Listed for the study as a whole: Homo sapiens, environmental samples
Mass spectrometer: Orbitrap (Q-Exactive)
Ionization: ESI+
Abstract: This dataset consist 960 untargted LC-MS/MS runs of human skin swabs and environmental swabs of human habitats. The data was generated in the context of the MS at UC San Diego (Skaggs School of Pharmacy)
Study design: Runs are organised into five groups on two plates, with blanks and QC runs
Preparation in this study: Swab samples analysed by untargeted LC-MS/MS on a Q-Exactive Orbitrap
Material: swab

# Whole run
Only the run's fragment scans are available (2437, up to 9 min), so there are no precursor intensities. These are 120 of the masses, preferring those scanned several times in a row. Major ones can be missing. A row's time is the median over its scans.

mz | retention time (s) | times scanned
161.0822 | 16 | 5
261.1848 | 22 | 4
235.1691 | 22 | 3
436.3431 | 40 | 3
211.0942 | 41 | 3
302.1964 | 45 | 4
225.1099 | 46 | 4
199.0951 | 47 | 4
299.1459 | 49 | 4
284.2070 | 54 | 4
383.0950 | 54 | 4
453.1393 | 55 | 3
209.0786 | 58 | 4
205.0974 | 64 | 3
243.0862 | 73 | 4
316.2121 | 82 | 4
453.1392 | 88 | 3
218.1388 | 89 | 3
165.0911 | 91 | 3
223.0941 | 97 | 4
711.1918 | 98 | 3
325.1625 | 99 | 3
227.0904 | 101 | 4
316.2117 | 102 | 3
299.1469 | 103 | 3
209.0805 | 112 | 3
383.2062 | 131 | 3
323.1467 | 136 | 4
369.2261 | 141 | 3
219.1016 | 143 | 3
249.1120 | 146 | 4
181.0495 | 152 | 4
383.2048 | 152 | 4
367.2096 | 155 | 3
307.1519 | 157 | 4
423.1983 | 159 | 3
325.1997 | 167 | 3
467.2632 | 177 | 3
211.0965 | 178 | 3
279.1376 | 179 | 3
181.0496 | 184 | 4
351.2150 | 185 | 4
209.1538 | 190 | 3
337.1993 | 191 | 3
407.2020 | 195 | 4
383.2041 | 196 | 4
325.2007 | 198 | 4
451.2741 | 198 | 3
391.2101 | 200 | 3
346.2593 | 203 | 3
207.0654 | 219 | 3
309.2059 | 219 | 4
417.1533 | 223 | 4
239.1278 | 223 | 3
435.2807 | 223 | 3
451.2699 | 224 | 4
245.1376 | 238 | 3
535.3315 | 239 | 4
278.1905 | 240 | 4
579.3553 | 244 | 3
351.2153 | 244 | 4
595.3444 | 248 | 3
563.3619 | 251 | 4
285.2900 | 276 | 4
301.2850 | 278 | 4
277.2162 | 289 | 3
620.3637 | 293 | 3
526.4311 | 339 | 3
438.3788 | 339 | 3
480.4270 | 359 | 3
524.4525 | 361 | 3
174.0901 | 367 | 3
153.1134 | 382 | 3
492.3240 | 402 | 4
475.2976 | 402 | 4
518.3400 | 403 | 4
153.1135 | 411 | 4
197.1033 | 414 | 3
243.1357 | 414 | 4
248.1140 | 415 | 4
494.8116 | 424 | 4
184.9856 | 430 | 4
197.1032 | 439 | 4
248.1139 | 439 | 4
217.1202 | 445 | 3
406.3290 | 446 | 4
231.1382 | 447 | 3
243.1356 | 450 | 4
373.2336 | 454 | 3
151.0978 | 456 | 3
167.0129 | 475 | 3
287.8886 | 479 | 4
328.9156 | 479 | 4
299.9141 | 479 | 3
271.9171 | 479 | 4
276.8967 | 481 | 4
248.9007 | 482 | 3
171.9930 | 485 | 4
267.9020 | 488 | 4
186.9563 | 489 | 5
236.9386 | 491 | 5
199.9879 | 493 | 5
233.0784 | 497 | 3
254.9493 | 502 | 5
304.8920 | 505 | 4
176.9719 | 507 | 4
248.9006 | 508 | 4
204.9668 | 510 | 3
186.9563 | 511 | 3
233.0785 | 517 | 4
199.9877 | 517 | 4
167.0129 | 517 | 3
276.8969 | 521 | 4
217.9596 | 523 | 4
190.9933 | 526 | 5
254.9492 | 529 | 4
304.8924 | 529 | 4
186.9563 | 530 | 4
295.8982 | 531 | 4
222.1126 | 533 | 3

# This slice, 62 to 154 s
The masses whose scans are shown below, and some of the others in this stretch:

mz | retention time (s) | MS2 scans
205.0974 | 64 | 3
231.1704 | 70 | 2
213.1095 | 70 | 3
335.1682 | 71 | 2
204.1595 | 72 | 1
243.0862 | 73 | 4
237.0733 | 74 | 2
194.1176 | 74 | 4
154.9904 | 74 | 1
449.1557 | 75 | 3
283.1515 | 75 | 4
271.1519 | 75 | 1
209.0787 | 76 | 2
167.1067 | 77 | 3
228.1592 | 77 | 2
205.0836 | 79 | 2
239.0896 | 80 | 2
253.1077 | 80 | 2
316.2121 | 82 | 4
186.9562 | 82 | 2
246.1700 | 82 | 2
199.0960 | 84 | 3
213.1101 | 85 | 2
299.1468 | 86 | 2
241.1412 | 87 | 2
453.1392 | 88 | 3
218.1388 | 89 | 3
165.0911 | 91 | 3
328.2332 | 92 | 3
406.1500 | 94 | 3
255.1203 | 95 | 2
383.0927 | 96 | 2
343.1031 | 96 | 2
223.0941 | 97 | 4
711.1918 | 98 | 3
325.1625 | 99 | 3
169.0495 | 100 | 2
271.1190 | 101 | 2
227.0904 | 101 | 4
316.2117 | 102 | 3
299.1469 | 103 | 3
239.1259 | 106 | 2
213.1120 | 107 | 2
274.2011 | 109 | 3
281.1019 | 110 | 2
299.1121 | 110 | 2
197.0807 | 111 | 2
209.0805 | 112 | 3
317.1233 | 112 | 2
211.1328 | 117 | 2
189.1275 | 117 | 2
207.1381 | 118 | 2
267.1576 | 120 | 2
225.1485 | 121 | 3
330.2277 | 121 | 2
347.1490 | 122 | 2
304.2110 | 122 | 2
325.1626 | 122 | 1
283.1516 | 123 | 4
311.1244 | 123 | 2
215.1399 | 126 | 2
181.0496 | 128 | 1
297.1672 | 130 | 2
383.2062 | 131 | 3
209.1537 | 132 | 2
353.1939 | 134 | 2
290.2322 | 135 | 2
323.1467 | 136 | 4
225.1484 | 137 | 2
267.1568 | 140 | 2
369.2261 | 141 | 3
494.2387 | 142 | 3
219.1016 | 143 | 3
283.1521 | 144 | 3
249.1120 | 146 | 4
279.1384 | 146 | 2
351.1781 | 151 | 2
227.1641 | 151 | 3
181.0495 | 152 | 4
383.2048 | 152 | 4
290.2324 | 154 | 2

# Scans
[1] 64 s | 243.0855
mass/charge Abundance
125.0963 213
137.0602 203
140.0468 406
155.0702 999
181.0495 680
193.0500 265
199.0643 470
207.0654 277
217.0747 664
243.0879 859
Ion formula probably C11H15O6+. This scan alone may not settle the call.

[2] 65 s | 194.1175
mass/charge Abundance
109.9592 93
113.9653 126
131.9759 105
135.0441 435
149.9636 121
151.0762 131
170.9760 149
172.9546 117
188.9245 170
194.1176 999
Ion formula C11H16NO2+; adduct and structure open.

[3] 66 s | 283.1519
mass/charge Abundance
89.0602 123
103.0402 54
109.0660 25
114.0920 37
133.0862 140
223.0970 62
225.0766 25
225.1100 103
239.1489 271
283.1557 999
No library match. No formula scored well. By mass alone: 133.0862 C6H13O3+, 114.0920 C6H12NO+, 89.0602 C4H9O2+. Possible markers: 133.0862 (polyethylene glycol unit), 89.0602 (polyethylene glycol unit).

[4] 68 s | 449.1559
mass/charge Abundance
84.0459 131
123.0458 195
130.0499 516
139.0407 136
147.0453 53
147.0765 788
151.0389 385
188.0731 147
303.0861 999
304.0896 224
Likely formula C21H24N2O9 ([M+H]+, ion C21H25N2O9+).
Peaks: 303.0861 C16H15O6+ (C5H10N2O3 lost); 151.0389 C8H7O3+; 147.0765 C5H11N2O3+; 130.0499 C5H8NO3+
Possible structures for C21H24N2O9 [M+H]+ (probability): NC(=O)CCC(NCc1c(O)cc(O)c2c1OC(c1ccc(O)c(O)c1)C(O)C2)C(=O)O (in silico): 0.15; none of these: 0.85

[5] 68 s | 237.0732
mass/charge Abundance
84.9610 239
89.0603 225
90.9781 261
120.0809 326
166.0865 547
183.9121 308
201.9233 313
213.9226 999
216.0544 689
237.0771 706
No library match. No formula scored well. By mass alone: 89.0603 C4H9O2+. Possible markers: 89.0603 (polyethylene glycol unit).

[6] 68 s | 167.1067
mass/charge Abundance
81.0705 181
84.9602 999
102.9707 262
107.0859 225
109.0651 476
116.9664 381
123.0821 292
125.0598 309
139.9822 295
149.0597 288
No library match. No formula scored well. Mass differences fit C3H6 to 125.0598, C2H4O2 to 107.0859. By mass alone: 125.0598 C7H9O2+, 109.0651 C7H9O+, 107.0859 C8H11+, 81.0705 C6H9+.

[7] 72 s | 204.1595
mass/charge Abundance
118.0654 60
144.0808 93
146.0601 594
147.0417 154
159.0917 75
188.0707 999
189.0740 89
Ion formula probably C10H22NO3+. This scan alone may not settle the call. Much of the strong signal is not assigned to this ion.

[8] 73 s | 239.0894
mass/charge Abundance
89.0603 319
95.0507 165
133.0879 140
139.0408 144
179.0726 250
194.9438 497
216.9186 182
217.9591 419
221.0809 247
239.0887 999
Ion formula C10H16NaO5+; adduct and structure open. This scan alone may not settle the call.

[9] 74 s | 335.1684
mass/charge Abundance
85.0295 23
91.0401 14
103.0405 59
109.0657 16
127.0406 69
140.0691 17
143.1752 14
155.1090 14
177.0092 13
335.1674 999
Ion formula probably C13H28NaO8+. This ion alone may not settle the call.

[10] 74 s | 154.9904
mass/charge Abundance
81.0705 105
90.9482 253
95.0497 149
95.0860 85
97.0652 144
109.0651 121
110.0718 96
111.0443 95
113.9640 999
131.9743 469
Reads as iron adduct ion (FeC4H7N2O+).

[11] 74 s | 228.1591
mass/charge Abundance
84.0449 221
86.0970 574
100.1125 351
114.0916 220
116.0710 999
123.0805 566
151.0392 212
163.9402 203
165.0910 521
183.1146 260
Ion formula C12H22NO3+; adduct and structure open. This scan alone may not settle the call.
Peaks: 165.0910 C10H13O2+; 123.0805 C8H11O+ (C4H11NO2 lost); 116.0710 C5H10NO2+ (C7H12O lost); 114.0916 C6H12NO+ (C6H10O2 lost); 100.1125 C6H14N+ (C6H8O3 lost); 86.0970 C5H12N+ (C7H10O3 lost); 84.0449 C4H6NO+ (C8H16O2 lost)

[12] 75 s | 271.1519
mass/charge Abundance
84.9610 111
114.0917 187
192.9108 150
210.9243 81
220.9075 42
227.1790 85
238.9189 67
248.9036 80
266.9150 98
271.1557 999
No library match. No formula scored well. By mass alone: 114.0917 C6H12NO+.

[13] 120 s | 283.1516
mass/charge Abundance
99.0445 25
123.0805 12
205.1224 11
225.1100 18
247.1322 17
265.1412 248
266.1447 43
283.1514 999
Likely formula C13H24O5 ([M+Na]+, ion C13H24NaO5+).
Peaks: 283.1514 C13H24NaO5+ precursor; 265.1412 C13H22NaO4+ (H2O lost); 225.1100 C10H18NaO4+ (C3H6O lost); 205.1224 C13H17O2+; 123.0805 C8H11O+; 99.0445 C5H7O2+ (C8H17NaO3 lost)

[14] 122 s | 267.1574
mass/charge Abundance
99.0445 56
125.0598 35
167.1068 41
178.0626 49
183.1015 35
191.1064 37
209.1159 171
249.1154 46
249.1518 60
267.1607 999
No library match. No formula scored well. By mass alone: 125.0598 C7H9O2+, 99.0445 C5H7O2+.

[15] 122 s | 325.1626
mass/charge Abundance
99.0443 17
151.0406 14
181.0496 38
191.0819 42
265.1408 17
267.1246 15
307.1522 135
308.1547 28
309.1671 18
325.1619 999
Likely formula C15H26O6 ([M+Na]+, ion C15H26NaO6+). This scan alone may not settle the call.
Peaks: 325.1619 C15H26NaO6+ precursor; 307.1522 C15H24NaO5+ (H2O lost); 265.1408 C13H22NaO4+ (C2H4O2 lost); 99.0443 C5H7O2+

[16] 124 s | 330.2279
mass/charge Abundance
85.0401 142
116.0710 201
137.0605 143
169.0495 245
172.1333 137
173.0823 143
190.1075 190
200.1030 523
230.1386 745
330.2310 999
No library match. No formula scored well. By mass alone: 173.0823 C9H9N4+, 172.1333 C9H18NO2+, 116.0710 C5H10NO2+, 85.0401 C3H5N2O+.

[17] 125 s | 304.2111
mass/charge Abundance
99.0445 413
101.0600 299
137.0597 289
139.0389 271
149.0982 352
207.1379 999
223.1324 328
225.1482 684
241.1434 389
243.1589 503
Ion formula probably C15H30NO5+. This scan alone may not settle the call.
Peaks: 243.1589 C13H23O4+ (C2H7NO lost); 241.1434 C13H21O4+; 225.1482 C13H21O3+; 223.1324 C13H19O3+; 207.1379 C13H19O2+; 139.0389 C7H7O3+; 137.0597 C8H9O2+; 101.0600 C5H9O2+; 99.0445 C5H7O2+

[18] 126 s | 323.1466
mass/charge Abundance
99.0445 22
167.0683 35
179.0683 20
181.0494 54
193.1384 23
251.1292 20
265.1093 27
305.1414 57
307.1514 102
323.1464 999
Ion formula C15H24NaO6+; adduct and structure open. This scan alone may not settle the call.

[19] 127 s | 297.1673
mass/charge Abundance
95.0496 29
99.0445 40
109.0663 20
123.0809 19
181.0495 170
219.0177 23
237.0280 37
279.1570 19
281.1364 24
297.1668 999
Ion formula probably C14H26NaO5+. This spectrum alone may not be enough to confirm it.

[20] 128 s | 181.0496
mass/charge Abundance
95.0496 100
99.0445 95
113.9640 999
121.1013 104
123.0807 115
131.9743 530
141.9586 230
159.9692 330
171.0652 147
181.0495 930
Ion formula C9H9O4+; adduct and structure open. Much of the strong signal is not assigned to this ion.

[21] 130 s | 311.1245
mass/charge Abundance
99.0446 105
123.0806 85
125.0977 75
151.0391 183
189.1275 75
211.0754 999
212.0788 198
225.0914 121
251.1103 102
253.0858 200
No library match. No formula scored well. By mass alone: 123.0806 C8H11O+, 99.0446 C5H7O2+.

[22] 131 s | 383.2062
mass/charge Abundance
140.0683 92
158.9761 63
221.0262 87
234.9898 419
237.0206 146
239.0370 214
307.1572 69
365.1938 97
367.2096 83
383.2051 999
Ion formula probably C20H31O7+. This scan alone may not settle the call.

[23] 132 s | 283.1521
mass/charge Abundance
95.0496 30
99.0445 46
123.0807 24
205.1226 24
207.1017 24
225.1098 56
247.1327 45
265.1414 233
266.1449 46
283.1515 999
Likely formula C13H24O5 ([M+Na]+, ion C13H24NaO5+). This scan alone may not settle the call.
Peaks: 283.1515 C13H24NaO5+ precursor; 265.1414 C13H22NaO4+ (H2O lost); 225.1098 C10H18NaO4+ (C3H6O lost); 205.1226 C13H17O2+; 123.0807 C8H11O+; 99.0445 C5H7O2+ (C8H17NaO3 lost); 95.0496 C6H7O+

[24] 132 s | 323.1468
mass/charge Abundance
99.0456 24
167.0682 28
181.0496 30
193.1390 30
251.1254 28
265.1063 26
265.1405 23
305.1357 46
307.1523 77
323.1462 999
Ion formula C15H24NaO6+; adduct and structure open. This scan alone may not settle the call.

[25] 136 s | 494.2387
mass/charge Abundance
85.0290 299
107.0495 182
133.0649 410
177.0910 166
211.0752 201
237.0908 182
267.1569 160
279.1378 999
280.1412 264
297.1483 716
Likely formula C25H32O9 ([M+NH4]+, ion C25H36NO9+).
Peaks: 297.1483 C19H21O3+ (C6H15NO6 lost); 237.0908 C16H13O2+; 211.0752 C14H11O2+; 177.0910 C11H13O2+; 133.0649 C9H9O+; 107.0495 C7H7O+; 85.0290 C4H5O2+

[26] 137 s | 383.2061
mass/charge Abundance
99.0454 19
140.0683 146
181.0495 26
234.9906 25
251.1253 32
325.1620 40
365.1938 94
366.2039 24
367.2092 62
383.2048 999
Ion formula probably C20H31O7+. This scan alone may not settle the call.

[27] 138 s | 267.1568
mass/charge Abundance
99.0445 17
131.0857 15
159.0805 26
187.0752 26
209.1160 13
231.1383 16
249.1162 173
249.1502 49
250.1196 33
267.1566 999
Ion formula probably C13H24NaO4+. This spectrum alone may not be enough to confirm it.

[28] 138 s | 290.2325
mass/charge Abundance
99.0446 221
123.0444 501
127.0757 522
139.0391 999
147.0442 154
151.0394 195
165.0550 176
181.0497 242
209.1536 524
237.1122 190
Ion formula probably C15H32NO4+. This scan alone may not settle the call.
Peaks: 209.1536 C13H21O2+; 127.0757 C7H11O2+; 123.0444 C7H7O2+; 99.0446 C5H7O2+

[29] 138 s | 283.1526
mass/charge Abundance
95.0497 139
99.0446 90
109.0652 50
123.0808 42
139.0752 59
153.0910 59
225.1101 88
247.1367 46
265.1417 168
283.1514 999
Ion formula probably C13H24NaO5+. This scan alone may not settle the call.
Peaks: 283.1514 C13H24NaO5+ precursor; 265.1417 C13H22NaO4+ (H2O lost); 225.1101 C10H18NaO4+ (C3H6O lost); 153.0910 C9H13O2+; 139.0752 C8H11O2+; 123.0808 C8H11O+; 109.0652 C7H9O+; 99.0446 C5H7O2+ (C8H17NaO3 lost); 95.0497 C6H7O+

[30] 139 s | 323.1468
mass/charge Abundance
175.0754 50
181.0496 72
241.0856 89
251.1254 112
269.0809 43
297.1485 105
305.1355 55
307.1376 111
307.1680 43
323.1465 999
Ion formula probably C15H24NaO6+. This scan alone may not settle the call.

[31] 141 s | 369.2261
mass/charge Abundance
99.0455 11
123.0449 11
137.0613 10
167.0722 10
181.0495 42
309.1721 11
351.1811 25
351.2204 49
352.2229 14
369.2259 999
Ion formula probably C20H33O6+. This scan alone may not settle the call.

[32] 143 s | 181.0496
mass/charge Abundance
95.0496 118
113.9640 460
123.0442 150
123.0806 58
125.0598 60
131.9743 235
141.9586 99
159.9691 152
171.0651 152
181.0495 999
Ion formula C9H9O4+; adduct and structure open. Possibly formed in the source.

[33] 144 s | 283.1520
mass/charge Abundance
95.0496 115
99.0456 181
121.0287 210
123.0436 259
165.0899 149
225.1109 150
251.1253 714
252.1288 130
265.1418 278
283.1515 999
Ion formula probably C13H24NaO5+. This scan alone may not settle the call.
Peaks: 283.1515 C13H24NaO5+ precursor; 265.1418 C13H22NaO4+ (H2O lost); 251.1253 C12H20NaO4+ (CH4O lost); 225.1109 C10H18NaO4+ (C3H6O lost); 123.0436 C7H7O2+; 121.0287 C7H5O2+; 95.0496 C6H7O+

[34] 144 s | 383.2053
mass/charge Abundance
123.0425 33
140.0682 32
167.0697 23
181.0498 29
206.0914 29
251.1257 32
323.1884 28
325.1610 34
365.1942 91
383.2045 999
Likely formula C18H32O7 ([M+Na]+, ion C18H32NaO7+).

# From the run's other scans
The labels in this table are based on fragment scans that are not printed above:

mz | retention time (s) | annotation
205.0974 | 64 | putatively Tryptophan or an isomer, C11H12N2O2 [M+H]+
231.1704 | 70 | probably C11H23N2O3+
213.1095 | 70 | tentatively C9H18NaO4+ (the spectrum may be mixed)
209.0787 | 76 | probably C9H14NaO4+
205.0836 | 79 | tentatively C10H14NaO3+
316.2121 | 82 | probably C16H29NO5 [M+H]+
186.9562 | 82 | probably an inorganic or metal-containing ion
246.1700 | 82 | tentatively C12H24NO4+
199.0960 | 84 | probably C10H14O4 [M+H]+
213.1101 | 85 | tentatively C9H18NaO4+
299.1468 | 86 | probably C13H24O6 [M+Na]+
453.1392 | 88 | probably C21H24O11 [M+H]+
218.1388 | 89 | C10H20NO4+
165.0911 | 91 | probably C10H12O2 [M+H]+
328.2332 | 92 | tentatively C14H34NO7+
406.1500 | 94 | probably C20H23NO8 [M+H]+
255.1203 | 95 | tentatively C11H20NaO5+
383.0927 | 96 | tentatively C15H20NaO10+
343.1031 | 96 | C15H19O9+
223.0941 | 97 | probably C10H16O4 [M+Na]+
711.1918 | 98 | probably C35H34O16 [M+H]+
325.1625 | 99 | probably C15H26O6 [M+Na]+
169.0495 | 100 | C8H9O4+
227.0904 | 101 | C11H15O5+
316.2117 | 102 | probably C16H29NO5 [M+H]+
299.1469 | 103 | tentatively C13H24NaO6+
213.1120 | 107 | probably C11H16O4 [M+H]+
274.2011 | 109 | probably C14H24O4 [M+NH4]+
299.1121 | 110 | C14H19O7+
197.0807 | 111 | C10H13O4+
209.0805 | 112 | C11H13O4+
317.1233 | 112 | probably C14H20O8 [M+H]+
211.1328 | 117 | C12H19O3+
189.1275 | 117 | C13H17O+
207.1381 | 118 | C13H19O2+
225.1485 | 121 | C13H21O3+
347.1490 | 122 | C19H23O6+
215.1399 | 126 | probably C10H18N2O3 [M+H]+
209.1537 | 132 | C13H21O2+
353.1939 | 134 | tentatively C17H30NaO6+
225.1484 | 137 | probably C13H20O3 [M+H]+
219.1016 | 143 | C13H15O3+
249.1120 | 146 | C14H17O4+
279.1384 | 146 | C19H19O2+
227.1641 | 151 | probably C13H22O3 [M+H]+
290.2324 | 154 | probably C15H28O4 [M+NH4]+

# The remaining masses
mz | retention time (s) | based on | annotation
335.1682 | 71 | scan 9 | tentatively C13H28NaO8+
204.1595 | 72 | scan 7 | tentatively C10H22NO3+ (the spectrum may be mixed)
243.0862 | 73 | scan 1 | tentatively C11H15O6+
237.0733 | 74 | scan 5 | no label
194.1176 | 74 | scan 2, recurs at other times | probably C11H16NO2+ (perhaps background, or a peak's tail)
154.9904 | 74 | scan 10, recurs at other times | probably an iron adduct ion (perhaps background, or a peak's tail)
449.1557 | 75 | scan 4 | probably C21H24N2O9 [M+H]+
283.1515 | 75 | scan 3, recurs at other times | no label (perhaps background, or a peak's tail)
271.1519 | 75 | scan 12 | no label
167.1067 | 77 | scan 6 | no label
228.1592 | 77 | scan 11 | probably C12H22NO3+
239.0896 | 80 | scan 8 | probably C10H16NaO5+
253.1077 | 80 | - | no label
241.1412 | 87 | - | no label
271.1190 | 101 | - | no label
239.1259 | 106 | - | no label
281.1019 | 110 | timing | probably [M+H-2H2O]+ of the molecule that gives 317.1233 (C14H20O8)
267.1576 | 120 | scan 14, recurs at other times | no label (perhaps background, or a peak's tail)
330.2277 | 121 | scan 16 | no label
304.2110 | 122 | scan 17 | tentatively C15H30NO5+
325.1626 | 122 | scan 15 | probably C15H26O6 [M+Na]+
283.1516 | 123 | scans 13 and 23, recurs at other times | probably C13H24O5 [M+Na]+ (perhaps background, or a peak's tail)
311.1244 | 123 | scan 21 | no label
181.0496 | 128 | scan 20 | probably C9H9O4+ (the spectrum may be mixed)
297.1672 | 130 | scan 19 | tentatively C14H26NaO5+
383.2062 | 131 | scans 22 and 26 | tentatively C20H31O7+
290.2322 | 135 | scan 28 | tentatively C15H32NO4+
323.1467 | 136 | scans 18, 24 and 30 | probably C15H24NaO6+
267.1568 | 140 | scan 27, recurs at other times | tentatively C13H24NaO4+ (perhaps background, or a peak's tail)
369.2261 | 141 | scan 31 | tentatively C20H33O6+
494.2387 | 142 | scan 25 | probably C25H32O9 [M+NH4]+
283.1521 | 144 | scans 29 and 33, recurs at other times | tentatively C13H24NaO5+ (perhaps background, or a peak's tail)
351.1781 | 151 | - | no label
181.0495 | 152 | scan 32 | probably C9H9O4+
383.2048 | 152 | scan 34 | probably C18H32O7 [M+Na]+

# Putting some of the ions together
- At 112 s, 2 masses probably come from one molecule, C14H20O8: 317.1233 [M+H]+ and 281.1019 [M+H-2H2O]+.